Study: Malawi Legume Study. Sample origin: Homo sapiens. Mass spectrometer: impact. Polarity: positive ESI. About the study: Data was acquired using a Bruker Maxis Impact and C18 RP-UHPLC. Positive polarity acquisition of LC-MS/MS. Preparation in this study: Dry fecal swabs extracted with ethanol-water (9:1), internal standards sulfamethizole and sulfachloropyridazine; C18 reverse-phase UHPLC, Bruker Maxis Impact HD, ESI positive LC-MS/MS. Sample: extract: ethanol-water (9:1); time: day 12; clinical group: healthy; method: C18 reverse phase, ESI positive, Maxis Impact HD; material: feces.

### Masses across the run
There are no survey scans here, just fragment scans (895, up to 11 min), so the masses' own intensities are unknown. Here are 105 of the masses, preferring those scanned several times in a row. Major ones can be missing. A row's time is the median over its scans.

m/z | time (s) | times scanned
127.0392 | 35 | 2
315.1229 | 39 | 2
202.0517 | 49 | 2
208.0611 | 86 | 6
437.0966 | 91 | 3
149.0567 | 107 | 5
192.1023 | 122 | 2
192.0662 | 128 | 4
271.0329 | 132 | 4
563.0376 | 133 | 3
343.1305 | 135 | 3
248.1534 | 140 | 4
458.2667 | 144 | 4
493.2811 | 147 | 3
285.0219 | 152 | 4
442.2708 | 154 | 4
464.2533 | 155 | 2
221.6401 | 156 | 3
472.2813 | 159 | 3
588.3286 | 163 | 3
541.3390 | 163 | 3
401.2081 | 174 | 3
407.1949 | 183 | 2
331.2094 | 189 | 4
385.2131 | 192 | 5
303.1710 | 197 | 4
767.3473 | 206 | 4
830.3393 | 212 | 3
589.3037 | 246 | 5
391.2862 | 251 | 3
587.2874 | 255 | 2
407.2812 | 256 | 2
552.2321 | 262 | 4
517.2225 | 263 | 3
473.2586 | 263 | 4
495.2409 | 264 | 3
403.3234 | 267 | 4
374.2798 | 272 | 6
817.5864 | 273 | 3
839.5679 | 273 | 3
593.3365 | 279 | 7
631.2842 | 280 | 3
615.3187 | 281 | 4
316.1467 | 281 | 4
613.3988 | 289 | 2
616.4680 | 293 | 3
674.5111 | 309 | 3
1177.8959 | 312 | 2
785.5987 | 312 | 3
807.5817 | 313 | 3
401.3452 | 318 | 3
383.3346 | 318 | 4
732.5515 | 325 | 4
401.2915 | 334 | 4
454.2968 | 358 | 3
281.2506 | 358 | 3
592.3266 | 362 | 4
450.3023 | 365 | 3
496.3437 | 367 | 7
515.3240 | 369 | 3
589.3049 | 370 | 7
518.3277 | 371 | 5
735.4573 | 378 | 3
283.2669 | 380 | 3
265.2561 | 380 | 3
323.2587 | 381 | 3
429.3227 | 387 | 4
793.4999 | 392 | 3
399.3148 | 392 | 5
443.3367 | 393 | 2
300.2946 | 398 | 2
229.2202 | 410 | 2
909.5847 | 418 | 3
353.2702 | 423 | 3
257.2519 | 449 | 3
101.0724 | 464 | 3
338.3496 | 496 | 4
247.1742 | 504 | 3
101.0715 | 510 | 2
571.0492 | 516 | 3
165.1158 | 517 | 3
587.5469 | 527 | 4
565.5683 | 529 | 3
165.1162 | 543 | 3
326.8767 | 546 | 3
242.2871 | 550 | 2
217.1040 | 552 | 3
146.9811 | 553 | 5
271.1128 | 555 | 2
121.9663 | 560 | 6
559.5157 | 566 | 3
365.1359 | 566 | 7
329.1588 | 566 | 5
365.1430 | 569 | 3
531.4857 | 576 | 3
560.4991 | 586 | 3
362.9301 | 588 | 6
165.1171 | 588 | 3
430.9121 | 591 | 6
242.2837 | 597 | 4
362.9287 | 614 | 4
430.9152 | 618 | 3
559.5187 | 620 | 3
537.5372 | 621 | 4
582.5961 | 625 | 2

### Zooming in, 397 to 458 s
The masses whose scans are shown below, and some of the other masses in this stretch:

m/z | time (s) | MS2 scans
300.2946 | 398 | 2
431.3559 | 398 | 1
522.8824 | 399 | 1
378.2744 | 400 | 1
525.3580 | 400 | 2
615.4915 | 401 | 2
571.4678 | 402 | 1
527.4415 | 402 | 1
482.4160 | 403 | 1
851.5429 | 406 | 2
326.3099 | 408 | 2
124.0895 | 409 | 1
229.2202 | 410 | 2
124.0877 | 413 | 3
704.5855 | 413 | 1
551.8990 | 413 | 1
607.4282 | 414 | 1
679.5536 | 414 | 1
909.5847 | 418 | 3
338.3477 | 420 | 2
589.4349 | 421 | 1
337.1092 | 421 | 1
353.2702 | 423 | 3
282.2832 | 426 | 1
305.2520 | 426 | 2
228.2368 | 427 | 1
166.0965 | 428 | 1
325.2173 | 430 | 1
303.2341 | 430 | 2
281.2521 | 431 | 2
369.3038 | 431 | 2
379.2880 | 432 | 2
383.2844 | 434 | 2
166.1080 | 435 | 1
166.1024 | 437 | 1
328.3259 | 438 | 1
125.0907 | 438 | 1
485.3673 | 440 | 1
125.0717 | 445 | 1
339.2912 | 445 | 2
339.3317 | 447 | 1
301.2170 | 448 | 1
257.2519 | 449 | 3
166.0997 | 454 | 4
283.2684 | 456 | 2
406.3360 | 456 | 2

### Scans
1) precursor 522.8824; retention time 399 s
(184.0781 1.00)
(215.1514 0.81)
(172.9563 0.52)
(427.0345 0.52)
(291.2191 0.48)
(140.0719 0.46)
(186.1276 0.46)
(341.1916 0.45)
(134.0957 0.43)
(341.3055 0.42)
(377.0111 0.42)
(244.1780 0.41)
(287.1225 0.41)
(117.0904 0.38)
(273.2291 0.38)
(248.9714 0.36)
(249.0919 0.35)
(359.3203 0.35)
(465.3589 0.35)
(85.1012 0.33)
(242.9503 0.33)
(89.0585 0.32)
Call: Fragments with one fitting formula: 140.0719 C7H10NO2+, 89.0585 C4H9O2+, 85.1012 C6H13+. Commonly read as 89.0585 (polyethylene glycol unit), though other structures fit. Formula: undetermined. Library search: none.

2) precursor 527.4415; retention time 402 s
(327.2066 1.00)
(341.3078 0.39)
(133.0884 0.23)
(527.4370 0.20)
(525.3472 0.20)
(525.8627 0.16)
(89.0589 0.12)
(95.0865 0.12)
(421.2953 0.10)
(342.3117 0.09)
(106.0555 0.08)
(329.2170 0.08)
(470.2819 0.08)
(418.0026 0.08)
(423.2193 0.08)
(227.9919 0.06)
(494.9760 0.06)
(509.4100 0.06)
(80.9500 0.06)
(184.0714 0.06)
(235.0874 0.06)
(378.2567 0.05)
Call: Fragments with one fitting formula: 95.0865 C7H11+, 89.0589 C4H9O2+. Formula: undetermined. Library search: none.

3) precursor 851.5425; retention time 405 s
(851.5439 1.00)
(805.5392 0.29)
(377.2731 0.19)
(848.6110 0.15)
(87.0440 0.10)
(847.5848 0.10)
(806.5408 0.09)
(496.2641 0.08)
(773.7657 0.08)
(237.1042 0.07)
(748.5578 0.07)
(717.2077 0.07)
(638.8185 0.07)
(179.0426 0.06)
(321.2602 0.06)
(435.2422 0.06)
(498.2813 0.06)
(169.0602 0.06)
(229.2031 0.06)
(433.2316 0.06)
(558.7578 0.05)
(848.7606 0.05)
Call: Mass differences fit CH2O2 to 805.5392. Fragments with one fitting formula: 87.0440 C4H7O2+. Formula: undetermined. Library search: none.

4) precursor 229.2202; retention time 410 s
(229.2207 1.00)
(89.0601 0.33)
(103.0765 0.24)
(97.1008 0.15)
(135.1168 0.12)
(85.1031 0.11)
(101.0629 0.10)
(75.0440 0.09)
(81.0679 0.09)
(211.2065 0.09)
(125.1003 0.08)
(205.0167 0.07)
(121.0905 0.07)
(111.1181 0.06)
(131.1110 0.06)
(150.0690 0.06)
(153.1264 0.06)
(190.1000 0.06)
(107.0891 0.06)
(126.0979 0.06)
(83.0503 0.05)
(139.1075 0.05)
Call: Formula: undetermined. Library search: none.

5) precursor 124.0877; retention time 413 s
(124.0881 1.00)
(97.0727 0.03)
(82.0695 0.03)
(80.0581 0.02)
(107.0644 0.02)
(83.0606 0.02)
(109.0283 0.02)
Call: Ion formula C6H10N3+; adduct and structure open.

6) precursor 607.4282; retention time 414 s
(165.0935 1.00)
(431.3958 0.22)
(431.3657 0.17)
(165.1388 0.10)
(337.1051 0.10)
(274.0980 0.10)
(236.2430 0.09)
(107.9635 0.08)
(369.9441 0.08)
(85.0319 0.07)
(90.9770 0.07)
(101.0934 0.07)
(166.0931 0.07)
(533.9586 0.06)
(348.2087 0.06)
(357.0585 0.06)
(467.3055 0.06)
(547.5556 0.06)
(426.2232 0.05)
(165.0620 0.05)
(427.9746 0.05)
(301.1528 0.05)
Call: Mass differences fit C6H8O6 to 431.3958. Fragments with one fitting formula: 165.1388 C10H17N2+. Formula: undetermined. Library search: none.

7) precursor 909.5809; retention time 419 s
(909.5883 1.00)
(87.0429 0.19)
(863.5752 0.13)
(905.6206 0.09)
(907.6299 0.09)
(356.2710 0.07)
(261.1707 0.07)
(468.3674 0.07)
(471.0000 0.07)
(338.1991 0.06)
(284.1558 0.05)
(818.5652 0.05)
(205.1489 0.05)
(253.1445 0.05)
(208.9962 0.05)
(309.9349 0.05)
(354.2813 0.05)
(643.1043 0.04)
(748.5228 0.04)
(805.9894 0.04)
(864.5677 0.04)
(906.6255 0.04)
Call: Mass differences fit CH2O2 to 863.5752. Fragments with one fitting formula: 87.0429 C4H7O2+. Formula: undetermined. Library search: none.

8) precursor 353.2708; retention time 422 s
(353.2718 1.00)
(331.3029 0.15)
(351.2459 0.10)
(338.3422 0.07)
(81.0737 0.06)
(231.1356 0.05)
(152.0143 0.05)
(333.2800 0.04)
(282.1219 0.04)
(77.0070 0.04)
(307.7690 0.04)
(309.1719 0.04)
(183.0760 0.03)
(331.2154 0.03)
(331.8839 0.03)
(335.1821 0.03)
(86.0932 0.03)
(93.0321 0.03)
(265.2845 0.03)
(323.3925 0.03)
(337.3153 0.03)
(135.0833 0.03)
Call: Ion formula probably C21H37O4+. A better scan would help confirm this.

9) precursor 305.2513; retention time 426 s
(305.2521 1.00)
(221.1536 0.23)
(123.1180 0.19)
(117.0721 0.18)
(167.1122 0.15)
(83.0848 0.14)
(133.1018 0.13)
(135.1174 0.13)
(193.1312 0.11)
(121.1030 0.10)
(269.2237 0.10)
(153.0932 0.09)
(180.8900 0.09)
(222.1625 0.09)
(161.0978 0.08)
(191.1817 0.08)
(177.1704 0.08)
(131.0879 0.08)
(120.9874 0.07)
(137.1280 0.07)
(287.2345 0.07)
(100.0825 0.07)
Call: Fragments with one fitting formula: 83.0848 C6H11+. Formula: undetermined. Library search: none.

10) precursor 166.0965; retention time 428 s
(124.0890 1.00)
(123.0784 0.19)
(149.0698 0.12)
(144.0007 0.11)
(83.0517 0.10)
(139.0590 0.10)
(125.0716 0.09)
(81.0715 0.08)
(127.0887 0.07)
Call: Mass differences fit NH3 to 149.0698. Ranked ion formulas (unconfirmed): C8H12N3O+ 0.85. If right, neutral C8H11N3O, [M+H]+. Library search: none.

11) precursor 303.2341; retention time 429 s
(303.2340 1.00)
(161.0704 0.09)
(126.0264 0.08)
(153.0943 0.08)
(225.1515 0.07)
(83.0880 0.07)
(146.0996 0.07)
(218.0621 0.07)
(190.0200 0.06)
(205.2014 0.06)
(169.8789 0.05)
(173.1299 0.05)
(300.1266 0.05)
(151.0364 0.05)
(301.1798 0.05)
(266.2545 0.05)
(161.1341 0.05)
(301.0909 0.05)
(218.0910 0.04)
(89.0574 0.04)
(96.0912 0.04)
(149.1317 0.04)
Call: Ion formula probably C20H31O2+. A better scan would help confirm this.

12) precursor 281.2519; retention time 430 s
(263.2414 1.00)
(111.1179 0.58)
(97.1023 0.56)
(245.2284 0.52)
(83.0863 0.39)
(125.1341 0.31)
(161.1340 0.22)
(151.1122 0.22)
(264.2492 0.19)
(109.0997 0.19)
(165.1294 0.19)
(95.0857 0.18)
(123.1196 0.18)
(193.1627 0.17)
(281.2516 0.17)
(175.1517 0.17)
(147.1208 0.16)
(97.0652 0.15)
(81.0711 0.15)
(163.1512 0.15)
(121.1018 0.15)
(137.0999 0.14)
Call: Mass differences fit H2O to 263.2414. Fragments with one fitting formula: 81.0711 C6H9+. Formula: undetermined. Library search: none.

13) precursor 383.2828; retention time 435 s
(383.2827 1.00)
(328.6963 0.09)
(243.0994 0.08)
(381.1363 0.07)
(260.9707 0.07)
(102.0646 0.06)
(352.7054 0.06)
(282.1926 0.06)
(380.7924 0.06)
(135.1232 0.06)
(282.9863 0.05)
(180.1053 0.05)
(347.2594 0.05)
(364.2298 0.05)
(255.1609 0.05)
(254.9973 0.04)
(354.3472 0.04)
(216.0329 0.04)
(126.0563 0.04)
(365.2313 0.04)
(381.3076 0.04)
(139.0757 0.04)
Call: Mass differences fit 2 H2O to 347.2594. Ion formula probably C22H39O5+. A better scan would help confirm this.

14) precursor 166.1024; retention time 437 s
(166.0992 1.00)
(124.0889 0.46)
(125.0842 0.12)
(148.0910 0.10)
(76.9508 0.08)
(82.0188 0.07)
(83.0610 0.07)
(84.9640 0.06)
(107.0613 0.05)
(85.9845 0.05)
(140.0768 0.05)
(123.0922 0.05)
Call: Mass differences fit H2O to 148.0910. Formula: undetermined. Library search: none.

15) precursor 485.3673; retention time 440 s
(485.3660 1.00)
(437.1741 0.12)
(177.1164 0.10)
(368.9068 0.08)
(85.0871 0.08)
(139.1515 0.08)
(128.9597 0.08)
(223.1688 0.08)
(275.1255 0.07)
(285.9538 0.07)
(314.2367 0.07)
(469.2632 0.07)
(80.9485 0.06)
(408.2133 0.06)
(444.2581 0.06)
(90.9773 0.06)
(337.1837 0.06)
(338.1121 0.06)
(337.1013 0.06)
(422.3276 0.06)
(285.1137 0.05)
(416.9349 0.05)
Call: Ion formula probably C31H49O4+. A better scan would help confirm this.

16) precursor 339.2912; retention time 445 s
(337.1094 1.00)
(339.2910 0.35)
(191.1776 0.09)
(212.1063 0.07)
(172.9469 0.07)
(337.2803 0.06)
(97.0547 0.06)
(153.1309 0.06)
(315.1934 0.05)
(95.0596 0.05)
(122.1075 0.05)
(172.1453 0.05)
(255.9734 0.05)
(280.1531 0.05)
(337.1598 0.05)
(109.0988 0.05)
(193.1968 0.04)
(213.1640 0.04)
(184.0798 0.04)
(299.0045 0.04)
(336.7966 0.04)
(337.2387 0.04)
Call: Ion formula probably C21H39O3+. A better scan would help confirm this.

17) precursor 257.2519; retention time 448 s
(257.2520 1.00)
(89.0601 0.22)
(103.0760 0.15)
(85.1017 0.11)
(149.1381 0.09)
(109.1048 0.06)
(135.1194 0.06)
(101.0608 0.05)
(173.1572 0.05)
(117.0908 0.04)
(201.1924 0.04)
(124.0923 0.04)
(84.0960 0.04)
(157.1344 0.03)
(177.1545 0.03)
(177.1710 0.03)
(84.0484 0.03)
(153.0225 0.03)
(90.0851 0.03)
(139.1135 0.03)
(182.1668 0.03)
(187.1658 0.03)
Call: Formula: undetermined. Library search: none.

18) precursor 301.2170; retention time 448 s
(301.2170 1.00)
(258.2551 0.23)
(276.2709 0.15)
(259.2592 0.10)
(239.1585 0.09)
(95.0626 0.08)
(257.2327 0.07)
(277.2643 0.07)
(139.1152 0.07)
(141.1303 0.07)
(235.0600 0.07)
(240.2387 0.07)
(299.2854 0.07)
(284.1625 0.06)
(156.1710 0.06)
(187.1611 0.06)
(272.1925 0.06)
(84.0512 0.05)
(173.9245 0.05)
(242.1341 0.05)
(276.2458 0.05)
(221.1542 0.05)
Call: Ion formula probably C20H29O2+. A better scan would help confirm this.

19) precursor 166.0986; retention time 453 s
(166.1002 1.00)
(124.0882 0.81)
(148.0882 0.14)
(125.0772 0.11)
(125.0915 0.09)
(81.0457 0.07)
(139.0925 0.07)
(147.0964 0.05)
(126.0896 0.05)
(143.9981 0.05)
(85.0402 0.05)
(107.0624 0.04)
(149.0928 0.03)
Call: Mass differences fit H2O to 148.0882, C2H2O to 124.0882. Fragments with one fitting formula: 85.0402 C3H5N2O+, 81.0457 C4H5N2+. Ranked ion formulas (unconfirmed): C8H12N3O+ 0.16; C6H17NO2P+ 0.08. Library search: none.

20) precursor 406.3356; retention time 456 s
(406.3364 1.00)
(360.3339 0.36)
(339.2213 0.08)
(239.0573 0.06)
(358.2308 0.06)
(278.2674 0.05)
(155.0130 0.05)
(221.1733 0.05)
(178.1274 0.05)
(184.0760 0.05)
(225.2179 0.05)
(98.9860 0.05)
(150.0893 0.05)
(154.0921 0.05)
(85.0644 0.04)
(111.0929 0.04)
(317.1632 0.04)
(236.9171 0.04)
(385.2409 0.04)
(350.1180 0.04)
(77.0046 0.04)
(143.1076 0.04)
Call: Fragments with one fitting formula: 143.1076 C8H15O2+, 111.0929 C6H11N2+. Formula: undetermined. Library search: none.

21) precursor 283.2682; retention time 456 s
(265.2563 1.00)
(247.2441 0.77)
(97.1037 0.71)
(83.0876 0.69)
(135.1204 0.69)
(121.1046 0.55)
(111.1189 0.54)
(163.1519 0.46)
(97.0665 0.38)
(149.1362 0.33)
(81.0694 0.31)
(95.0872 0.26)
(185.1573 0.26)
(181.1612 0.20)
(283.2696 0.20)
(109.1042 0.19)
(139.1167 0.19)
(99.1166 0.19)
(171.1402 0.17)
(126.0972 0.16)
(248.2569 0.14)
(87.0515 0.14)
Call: Mass differences fit H2O to 265.2563. Formula: undetermined. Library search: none.

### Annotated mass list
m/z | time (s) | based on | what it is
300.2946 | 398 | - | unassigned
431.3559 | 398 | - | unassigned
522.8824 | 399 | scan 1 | unassigned
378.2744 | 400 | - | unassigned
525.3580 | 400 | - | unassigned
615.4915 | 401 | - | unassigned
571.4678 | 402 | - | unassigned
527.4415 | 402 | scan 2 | unassigned
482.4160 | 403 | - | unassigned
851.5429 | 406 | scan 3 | unassigned
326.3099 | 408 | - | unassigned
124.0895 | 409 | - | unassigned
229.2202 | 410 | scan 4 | unassigned
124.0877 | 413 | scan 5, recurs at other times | probably C6H10N3+ (perhaps background, or a peak's tail)
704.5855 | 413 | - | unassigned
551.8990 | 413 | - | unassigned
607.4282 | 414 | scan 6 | unassigned
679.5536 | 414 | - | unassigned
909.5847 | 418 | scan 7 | unassigned
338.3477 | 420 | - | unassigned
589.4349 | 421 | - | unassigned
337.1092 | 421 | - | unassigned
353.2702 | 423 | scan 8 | tentatively C21H37O4+
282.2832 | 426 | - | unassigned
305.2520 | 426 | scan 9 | unassigned
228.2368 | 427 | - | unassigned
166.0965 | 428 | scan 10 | unassigned
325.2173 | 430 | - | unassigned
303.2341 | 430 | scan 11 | tentatively C20H31O2+
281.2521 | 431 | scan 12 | unassigned
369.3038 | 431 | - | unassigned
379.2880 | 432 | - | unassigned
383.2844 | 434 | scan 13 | tentatively C22H39O5+
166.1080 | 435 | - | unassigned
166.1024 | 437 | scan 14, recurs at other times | unassigned (perhaps background, or a peak's tail)
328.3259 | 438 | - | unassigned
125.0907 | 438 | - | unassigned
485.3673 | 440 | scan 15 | tentatively C31H49O4+
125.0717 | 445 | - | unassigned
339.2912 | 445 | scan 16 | tentatively C21H39O3+
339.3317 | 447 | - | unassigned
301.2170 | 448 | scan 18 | tentatively C20H29O2+
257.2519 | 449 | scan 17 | unassigned
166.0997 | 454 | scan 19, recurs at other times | unassigned (perhaps background, or a peak's tail)
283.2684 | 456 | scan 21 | unassigned
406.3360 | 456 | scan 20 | unassigned